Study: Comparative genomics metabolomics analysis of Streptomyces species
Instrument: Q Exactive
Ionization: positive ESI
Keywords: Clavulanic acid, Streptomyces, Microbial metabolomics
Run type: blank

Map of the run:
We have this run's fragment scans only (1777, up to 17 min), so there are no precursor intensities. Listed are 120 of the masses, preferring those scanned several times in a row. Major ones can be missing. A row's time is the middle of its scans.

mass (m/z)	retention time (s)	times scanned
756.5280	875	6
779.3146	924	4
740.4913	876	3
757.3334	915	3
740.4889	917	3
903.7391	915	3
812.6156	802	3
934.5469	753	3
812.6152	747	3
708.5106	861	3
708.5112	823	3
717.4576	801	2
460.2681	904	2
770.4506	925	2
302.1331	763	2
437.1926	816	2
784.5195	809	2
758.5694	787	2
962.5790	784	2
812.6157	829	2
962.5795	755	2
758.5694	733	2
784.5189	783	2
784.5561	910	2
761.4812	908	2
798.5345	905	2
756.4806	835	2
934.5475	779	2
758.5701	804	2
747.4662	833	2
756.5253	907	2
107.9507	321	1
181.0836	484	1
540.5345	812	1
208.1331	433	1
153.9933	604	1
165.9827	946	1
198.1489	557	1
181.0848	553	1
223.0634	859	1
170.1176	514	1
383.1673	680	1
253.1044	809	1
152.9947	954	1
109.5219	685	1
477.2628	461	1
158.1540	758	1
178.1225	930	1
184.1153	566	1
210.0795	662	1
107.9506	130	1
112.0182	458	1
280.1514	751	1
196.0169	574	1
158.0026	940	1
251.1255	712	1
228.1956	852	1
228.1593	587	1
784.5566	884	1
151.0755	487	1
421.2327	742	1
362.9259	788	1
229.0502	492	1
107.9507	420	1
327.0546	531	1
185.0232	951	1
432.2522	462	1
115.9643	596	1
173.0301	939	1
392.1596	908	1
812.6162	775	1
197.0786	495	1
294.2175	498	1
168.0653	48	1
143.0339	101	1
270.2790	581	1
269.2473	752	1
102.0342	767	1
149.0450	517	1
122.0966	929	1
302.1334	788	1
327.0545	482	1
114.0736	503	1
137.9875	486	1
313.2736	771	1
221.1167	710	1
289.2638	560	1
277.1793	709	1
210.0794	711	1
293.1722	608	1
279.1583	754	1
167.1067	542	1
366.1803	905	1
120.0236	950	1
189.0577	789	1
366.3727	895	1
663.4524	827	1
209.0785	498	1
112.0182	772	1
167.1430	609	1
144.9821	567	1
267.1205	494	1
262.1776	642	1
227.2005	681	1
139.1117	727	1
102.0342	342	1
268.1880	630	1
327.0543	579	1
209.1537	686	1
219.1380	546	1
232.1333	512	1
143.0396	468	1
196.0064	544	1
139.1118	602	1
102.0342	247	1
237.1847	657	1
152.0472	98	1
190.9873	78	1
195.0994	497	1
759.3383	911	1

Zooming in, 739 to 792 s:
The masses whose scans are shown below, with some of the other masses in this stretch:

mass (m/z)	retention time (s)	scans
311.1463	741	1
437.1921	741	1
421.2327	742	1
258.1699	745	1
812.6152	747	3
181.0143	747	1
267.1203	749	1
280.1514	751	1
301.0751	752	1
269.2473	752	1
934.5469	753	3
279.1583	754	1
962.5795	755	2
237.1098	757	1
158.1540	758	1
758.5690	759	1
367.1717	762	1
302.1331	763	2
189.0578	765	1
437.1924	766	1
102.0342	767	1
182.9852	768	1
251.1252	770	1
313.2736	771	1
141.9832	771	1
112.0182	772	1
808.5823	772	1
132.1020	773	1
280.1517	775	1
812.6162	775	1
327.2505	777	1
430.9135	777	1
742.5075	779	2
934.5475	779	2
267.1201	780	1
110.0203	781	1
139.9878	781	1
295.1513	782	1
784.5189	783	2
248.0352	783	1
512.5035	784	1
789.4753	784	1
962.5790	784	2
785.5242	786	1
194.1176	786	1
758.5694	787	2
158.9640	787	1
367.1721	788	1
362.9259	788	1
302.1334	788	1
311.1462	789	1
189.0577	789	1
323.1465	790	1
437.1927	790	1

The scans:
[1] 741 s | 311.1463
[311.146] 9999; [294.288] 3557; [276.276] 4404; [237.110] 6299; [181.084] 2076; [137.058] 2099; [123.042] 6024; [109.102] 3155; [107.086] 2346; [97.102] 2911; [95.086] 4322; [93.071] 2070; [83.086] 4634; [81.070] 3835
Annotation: Tentative composition C14H24NaO6+.
Peak formulas, by exact mass:
81.070 = C6H9+
83.086 = C6H11+
93.071 = C7H9+
95.086 = C7H11+
97.102 = C7H13+
107.086 = C8H11+
109.102 = C8H13+
123.042 = C5H8NaO2+
137.058 = C6H10NaO2+
181.084 = C8H14NaO3+
237.110 = C11H18NaO4+
311.146 = C14H24NaO6+ precursor

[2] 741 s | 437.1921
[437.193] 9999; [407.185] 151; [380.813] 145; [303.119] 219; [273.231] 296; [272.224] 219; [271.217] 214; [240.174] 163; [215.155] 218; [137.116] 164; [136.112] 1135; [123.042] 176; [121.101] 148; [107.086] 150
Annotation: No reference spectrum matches. No confident formula. By mass alone: 136.112 C9H14N+, 121.101 C9H13+, 107.086 C8H11+.

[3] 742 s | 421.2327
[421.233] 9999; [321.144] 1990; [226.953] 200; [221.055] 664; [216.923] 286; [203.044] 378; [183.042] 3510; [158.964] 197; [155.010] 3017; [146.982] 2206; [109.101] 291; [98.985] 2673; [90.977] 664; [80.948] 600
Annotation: Likely Tri(butoxyethyl)phosphate, CCCCOCCOP(=O)(OCCOCCCC)OCCOCCCC (C18H39O7P, [M+Na]+). Likely class: Organic phosphoric acids and derivatives.
Structure candidates for C18H39O7P [M+Na]+, most likely first:
Tri(butoxyethyl)phosphate, CCCCOCCOP(=O)(OCCOCCCC)OCCOCCCC (0.82)
tris[2-(2-methylpropoxy)ethyl] phosphate, CC(C)COCCOP(=O)(OCCOCC(C)C)OCCOCC(C)C (0.03)
other (0.15)
Peak formulas, by exact mass:
109.101 = C8H13+
146.982 = C2H5NaO4P+
203.044 = C6H13NaO4P+
221.055 = C6H15NaO5P+
321.144 = C12H27NaO6P+
421.233 = C18H39NaO7P+ precursor

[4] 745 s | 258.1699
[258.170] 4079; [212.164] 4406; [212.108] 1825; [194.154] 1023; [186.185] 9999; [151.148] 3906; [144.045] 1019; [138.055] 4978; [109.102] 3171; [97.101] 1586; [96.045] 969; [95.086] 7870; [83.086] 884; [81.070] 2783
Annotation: Likely formula C13H23NO4 ([M+H]+, ion C13H24NO4+). Likely class: Carboxylic acids and derivatives.
Peak formulas, by exact mass:
81.070 = C6H9+
83.086 = C6H11+
95.086 = C7H11+
96.045 = C5H6NO+
97.101 = C7H13+
109.102 = C8H13+
138.055 = C7H8NO2+
151.148 = C11H19+
186.185 = C11H24NO+
194.154 = C12H20NO+
212.164 = C12H22NO2+
258.170 = C13H24NO4+ precursor

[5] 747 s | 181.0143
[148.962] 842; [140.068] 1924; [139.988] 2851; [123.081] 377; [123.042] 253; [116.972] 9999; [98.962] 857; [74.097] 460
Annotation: Likely inorganic or metal-containing ion.

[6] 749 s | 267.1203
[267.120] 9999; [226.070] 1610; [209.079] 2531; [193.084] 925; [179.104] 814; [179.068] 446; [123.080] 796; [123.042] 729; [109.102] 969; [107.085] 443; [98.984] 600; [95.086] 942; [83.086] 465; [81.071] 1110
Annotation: Likely formula C12H20O5 ([M+Na]+, ion C12H20NaO5+). This scan alone may not settle the call.
Peak formulas, by exact mass:
81.071 = C6H9+
83.086 = C6H11+
95.086 = C7H11+
107.085 = C8H11+
109.102 = C8H13+
123.042 = C5H8NaO2+
123.080 = C8H11O+
179.068 = C8H12NaO3+
179.104 = C9H16NaO2+
193.084 = C9H14NaO3+
209.079 = C9H14NaO4+
267.120 = C12H20NaO5+ precursor

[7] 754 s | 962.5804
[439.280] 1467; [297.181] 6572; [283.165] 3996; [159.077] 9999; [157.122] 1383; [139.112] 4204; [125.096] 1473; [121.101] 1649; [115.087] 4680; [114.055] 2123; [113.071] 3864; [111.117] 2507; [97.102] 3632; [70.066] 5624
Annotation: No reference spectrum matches. No confident formula. By mass alone: 159.077 C6H11N2O3+, 157.122 C9H17O2+, 139.112 C9H15O+, 125.096 C8H13O+, 121.101 C9H13+, 115.087 C5H11N2O+, 114.055 C5H8NO2+, 113.071 C5H9N2O+, 111.117 C8H15+, 97.102 C7H13+.

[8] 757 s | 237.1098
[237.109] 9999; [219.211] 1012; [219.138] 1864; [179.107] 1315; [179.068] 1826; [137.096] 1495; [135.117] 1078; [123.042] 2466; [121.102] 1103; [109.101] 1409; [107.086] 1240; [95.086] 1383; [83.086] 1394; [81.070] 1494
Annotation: Likely formula C11H18O4 ([M+Na]+, ion C11H18NaO4+). This scan alone may not settle the call.
Peak formulas, by exact mass:
81.070 = C6H9+
83.086 = C6H11+
95.086 = C7H11+
107.086 = C8H11+
109.101 = C8H13+
121.102 = C9H13+
123.042 = C5H8NaO2+
135.117 = C10H15+
137.096 = C9H13O+
179.068 = C8H12NaO3+
179.107 = C11H15O2+
237.109 = C11H18NaO4+ precursor

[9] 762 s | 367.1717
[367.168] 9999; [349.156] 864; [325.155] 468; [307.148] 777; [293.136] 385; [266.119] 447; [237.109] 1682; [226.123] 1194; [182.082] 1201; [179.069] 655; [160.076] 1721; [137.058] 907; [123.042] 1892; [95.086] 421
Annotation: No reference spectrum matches. No confident formula. By mass alone: 160.076 C10H10NO+, 95.086 C7H11+.

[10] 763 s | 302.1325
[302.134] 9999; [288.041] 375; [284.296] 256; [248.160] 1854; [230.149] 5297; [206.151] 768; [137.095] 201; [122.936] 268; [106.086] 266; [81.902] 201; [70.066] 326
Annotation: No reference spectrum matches. No confident formula. By mass alone: 106.086 C4H12NO2+, 70.066 C4H8N+.

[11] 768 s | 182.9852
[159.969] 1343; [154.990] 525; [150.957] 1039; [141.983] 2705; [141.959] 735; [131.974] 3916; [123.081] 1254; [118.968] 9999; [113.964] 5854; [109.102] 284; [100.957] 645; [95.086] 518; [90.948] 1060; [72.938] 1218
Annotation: Likely inorganic or metal-containing ion.

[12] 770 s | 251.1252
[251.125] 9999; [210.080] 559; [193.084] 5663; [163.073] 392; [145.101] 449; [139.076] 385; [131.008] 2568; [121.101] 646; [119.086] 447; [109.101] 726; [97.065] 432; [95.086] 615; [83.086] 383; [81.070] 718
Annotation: Likely formula C12H20O4 ([M+Na]+, ion C12H20NaO4+).
Peak formulas, by exact mass:
81.070 = C6H9+
83.086 = C6H11+
95.086 = C7H11+
97.065 = C6H9O+
109.101 = C8H13+
119.086 = C9H11+
121.101 = C9H13+
139.076 = C8H11O2+
145.101 = C11H13+
163.073 = C8H12NaO2+
193.084 = C9H14NaO3+
251.125 = C12H20NaO4+ precursor

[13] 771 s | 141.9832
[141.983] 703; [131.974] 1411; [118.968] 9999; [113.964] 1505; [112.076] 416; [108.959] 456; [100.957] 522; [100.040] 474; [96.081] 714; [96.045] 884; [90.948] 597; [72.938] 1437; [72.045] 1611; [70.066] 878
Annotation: Probably not a sample metabolite as such: chromium adduct ion, CrC2H6N2O2+.

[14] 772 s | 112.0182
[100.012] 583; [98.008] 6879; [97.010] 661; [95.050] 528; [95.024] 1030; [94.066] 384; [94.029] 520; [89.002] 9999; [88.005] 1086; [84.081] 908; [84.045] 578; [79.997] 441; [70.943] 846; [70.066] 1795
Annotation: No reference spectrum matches. No confident formula.

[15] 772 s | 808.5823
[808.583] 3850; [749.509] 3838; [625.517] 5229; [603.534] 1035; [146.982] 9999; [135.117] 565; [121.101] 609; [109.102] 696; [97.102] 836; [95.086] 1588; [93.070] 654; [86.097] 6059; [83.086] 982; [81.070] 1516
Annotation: Likely formula C44H84NO8P ([M+Na]+, ion C44H84NNaO8P+). Likely class: Glycerophospholipids.
Peak formulas, by exact mass:
81.070 = C6H9+
83.086 = C6H11+
86.097 = C5H12N+
93.070 = C7H9+
95.086 = C7H11+
97.102 = C7H13+
109.102 = C8H13+
121.101 = C9H13+
135.117 = C10H15+
146.982 = C2H5NaO4P+
603.534 = C37H72NaO4+
749.509 = C41H75NaO8P+
808.583 = C44H84NNaO8P+ precursor

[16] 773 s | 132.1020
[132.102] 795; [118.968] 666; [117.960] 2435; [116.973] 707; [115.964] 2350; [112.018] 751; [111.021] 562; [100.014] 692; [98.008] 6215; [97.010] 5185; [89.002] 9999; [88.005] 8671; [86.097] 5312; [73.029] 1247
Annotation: Likely formula C6H13NO2 ([M+H]+, ion C6H14NO2+). Much of the strong signal is not assigned to this ion.

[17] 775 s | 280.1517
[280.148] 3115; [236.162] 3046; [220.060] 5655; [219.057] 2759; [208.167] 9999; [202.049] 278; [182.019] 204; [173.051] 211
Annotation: Likely formula C13H23NO4 ([M+Na]+, ion C13H23NNaO4+). Likely class: Carboxylic acids and derivatives. Another ion of the same compound would help confirm this.
Peak formulas, by exact mass:
208.167 = C11H23NNaO+
236.162 = C12H23NNaO2+

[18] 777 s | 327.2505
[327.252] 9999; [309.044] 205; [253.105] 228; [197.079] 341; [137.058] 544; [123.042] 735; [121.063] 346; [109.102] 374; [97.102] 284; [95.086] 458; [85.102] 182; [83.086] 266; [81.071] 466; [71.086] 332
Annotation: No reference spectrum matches. No confident formula. By mass alone: 109.102 C8H13+, 97.102 C7H13+, 83.086 C6H11+.

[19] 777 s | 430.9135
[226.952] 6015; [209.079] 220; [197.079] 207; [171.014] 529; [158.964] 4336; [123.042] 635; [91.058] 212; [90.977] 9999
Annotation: Likely salt cluster ion.

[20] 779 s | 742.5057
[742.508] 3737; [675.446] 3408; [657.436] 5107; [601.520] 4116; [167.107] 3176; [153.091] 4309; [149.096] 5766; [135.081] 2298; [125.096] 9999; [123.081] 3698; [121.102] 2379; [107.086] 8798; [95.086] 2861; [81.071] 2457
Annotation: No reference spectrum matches. No confident formula. By mass alone: 149.096 C10H13O+, 135.081 C9H11O+, 125.096 C8H13O+, 123.081 C8H11O+, 121.102 C9H13+, 107.086 C8H11+, 95.086 C7H11+, 81.071 C6H9+.

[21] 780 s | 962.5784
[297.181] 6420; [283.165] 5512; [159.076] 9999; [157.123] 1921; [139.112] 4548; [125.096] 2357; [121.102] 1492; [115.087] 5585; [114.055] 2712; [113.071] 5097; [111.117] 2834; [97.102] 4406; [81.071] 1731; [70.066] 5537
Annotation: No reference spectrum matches. No confident formula. By mass alone: 159.076 C6H11N2O3+, 157.123 C9H17O2+, 139.112 C9H15O+, 125.096 C8H13O+, 121.102 C9H13+, 115.087 C5H11N2O+, 114.055 C5H8NO2+, 113.071 C5H9N2O+, 111.117 C8H15+, 97.102 C7H13+, 81.071 C6H9+.

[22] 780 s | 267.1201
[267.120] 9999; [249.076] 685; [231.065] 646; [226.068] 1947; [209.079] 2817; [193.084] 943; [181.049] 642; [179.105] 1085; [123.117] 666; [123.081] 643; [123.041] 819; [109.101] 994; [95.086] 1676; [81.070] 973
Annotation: Tentative composition C12H20NaO5+.
Peak formulas, by exact mass:
81.070 = C6H9+
95.086 = C7H11+
109.101 = C8H13+
123.041 = C5H8NaO2+
123.081 = C8H11O+
123.117 = C9H15+
179.105 = C9H16NaO2+
193.084 = C9H14NaO3+
209.079 = C9H14NaO4+
267.120 = C12H20NaO5+ precursor

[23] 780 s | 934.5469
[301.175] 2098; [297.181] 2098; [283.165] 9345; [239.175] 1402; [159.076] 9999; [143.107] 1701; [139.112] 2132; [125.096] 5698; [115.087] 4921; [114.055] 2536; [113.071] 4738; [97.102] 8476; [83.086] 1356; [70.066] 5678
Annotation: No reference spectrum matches. No confident formula. By mass alone: 159.076 C6H11N2O3+, 143.107 C8H15O2+, 139.112 C9H15O+, 125.096 C8H13O+, 115.087 C5H11N2O+, 114.055 C5H8NO2+, 113.071 C5H9N2O+, 97.102 C7H13+, 83.086 C6H11+.

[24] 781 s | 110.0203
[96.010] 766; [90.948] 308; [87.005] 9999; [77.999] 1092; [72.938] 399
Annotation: Likely inorganic or metal-containing ion. This scan alone may not settle the call.

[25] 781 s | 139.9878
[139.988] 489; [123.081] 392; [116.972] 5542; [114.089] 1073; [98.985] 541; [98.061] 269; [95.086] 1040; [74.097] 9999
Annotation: Likely inorganic or metal-containing ion. This scan alone may not settle the call.

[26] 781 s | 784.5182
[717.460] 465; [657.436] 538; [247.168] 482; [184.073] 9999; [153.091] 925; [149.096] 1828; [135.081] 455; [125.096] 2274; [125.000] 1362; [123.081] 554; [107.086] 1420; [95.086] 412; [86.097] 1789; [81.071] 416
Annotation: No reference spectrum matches. No confident formula. By mass alone: 149.096 C10H13O+, 125.096 C8H13O+, 123.081 C8H11O+, 107.086 C8H11+, 86.097 C5H12N+.

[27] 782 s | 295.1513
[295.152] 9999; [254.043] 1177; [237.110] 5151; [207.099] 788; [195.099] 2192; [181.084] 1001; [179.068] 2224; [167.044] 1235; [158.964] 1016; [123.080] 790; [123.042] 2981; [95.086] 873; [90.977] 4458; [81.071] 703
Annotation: Tentative composition C14H24NaO5+.
Peak formulas, by exact mass:
81.071 = C6H9+
95.086 = C7H11+
123.042 = C5H8NaO2+
123.080 = C8H11O+
179.068 = C8H12NaO3+
181.084 = C8H14NaO3+
195.099 = C9H16NaO3+
207.099 = C10H16NaO3+
237.110 = C11H18NaO4+
295.152 = C14H24NaO5+ precursor

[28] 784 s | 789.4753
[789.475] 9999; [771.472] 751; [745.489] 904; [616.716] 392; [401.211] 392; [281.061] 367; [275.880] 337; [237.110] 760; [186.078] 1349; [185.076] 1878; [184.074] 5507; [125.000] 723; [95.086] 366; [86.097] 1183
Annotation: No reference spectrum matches. No confident formula. Neutral losses: CO2 to 745.489. By mass alone: 95.086 C7H11+, 86.097 C5H12N+.

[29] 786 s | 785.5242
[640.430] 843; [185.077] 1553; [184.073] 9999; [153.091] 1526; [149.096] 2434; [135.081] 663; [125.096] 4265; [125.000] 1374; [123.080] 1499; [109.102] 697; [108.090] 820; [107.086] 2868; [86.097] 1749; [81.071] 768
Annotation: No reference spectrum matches. No confident formula. By mass alone: 149.096 C10H13O+, 135.081 C9H11O+, 125.096 C8H13O+, 123.080 C8H11O+, 107.086 C8H11+, 86.097 C5H12N+.

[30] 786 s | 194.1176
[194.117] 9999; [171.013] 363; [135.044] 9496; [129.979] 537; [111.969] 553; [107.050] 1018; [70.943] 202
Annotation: Tentatively (4-carboxyphenyl)methyl-trimethylazanium, C[N+](C)(C)Cc1ccc(C(=O)O)cc1 or a related isomer (C11H16NO2, [M]+).
Structure candidates for C11H16NO2 [M]+, most likely first:
(4-carboxyphenyl)methyl-trimethylazanium, C[N+](C)(C)Cc1ccc(C(=O)O)cc1 (0.49)
(3-carboxyphenyl)methyl-trimethylazanium, C[N+](C)(C)Cc1cccc(C(=O)O)c1 (0.06)
other (0.45)
Peak formulas, by exact mass:
107.050 = C7H7O+
135.044 = C8H7O2+
194.117 = C11H16NO2+ precursor

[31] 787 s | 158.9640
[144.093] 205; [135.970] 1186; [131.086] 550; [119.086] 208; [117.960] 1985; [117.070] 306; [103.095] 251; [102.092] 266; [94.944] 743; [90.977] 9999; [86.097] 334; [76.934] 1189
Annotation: Likely salt cluster ion.

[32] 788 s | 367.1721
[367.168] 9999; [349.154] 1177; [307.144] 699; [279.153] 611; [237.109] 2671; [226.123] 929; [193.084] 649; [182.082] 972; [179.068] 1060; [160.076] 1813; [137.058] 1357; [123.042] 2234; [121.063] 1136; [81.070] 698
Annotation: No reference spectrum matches. No confident formula. By mass alone: 81.070 C6H9+.

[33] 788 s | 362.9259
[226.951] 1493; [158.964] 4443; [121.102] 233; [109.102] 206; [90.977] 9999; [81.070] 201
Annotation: Likely salt cluster ion.

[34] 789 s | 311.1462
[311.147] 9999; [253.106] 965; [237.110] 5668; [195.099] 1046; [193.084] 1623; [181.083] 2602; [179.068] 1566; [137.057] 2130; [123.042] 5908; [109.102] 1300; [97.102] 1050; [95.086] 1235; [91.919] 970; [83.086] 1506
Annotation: Likely formula C14H24O6 ([M+Na]+, ion C14H24NaO6+).
Peak formulas, by exact mass:
83.086 = C6H11+
95.086 = C7H11+
97.102 = C7H13+
109.102 = C8H13+
123.042 = C5H8NaO2+
137.057 = C6H10NaO2+
179.068 = C8H12NaO3+
181.083 = C8H14NaO3+
193.084 = C9H14NaO3+
195.099 = C9H16NaO3+
237.110 = C11H18NaO4+
253.106 = C11H18NaO5+
311.147 = C14H24NaO6+ precursor

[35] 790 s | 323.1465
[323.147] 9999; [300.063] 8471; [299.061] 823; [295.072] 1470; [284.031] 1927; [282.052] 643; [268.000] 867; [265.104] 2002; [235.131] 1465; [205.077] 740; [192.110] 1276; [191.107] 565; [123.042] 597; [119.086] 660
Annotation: Ion formula C15H24NaO6+; adduct and structure open. This scan alone may not settle the call.

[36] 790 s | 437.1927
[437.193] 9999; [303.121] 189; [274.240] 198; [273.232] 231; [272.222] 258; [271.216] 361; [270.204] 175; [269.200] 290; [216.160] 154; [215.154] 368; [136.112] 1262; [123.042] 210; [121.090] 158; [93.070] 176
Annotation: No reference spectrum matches. No confident formula. By mass alone: 136.112 C9H14N+, 93.070 C7H9+.

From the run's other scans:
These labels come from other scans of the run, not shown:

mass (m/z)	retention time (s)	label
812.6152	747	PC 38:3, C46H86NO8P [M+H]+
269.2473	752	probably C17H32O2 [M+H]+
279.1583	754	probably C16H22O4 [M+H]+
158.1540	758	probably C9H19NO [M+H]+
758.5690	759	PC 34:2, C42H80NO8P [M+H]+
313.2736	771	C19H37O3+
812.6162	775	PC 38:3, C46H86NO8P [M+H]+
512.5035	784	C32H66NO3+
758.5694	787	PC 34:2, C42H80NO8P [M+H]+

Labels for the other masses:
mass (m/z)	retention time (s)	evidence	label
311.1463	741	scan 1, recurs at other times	tentatively C14H24NaO6+ (perhaps background, or a peak's tail)
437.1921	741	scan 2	unknown
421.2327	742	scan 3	likely Tri(butoxyethyl)phosphate, C18H39O7P [M+Na]+, usually a lab contaminant
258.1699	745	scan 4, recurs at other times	probably C13H23NO4 [M+H]+ (perhaps background, or a peak's tail)
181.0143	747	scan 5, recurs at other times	probably an inorganic or metal-containing ion (perhaps background, or a peak's tail)
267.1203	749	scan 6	probably C12H20O5 [M+Na]+
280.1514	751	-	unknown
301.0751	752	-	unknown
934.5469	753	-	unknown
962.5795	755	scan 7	unknown
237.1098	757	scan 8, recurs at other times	probably C11H18O4 [M+Na]+ (perhaps background, or a peak's tail)
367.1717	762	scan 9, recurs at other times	unknown (perhaps background, or a peak's tail)
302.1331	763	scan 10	unknown
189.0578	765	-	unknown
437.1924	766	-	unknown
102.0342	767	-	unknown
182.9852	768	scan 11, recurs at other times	probably an inorganic or metal-containing ion (perhaps background, or a peak's tail)
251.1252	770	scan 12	probably C12H20O4 [M+Na]+
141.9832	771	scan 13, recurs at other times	probably a chromium adduct ion (perhaps background, or a peak's tail)
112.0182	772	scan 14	unknown
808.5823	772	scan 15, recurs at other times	probably C44H84NO8P [M+Na]+ (perhaps background, or a peak's tail)
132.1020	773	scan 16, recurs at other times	probably C6H13NO2 [M+H]+ (the spectrum may be mixed) (perhaps background, or a peak's tail)
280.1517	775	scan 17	probably C13H23NO4 [M+Na]+
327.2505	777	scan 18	unknown
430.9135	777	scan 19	probably a salt cluster ion
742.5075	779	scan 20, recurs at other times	unknown (perhaps background, or a peak's tail)
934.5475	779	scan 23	unknown
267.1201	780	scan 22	tentatively C12H20NaO5+
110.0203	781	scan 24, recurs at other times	probably an inorganic or metal-containing ion (perhaps background, or a peak's tail)
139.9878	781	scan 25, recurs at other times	probably an inorganic or metal-containing ion (perhaps background, or a peak's tail)
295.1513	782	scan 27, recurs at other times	tentatively C14H24NaO5+ (perhaps background, or a peak's tail)
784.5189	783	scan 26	unknown
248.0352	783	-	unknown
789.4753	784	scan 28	unknown
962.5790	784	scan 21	unknown
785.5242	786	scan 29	unknown
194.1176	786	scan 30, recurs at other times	tentatively (4-carboxyphenyl)methyl-trimethylazanium or an isomer, C11H16NO2 [M]+, usually a lab contaminant (perhaps background, or a peak's tail)
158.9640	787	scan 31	probably a salt cluster ion
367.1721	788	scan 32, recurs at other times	unknown (perhaps background, or a peak's tail)
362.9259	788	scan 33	probably a salt cluster ion
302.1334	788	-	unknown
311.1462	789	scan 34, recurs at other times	probably C14H24O6 [M+Na]+ (perhaps background, or a peak's tail)
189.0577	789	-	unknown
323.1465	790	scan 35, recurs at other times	probably C15H24NaO6+ (perhaps background, or a peak's tail)
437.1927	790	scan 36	unknown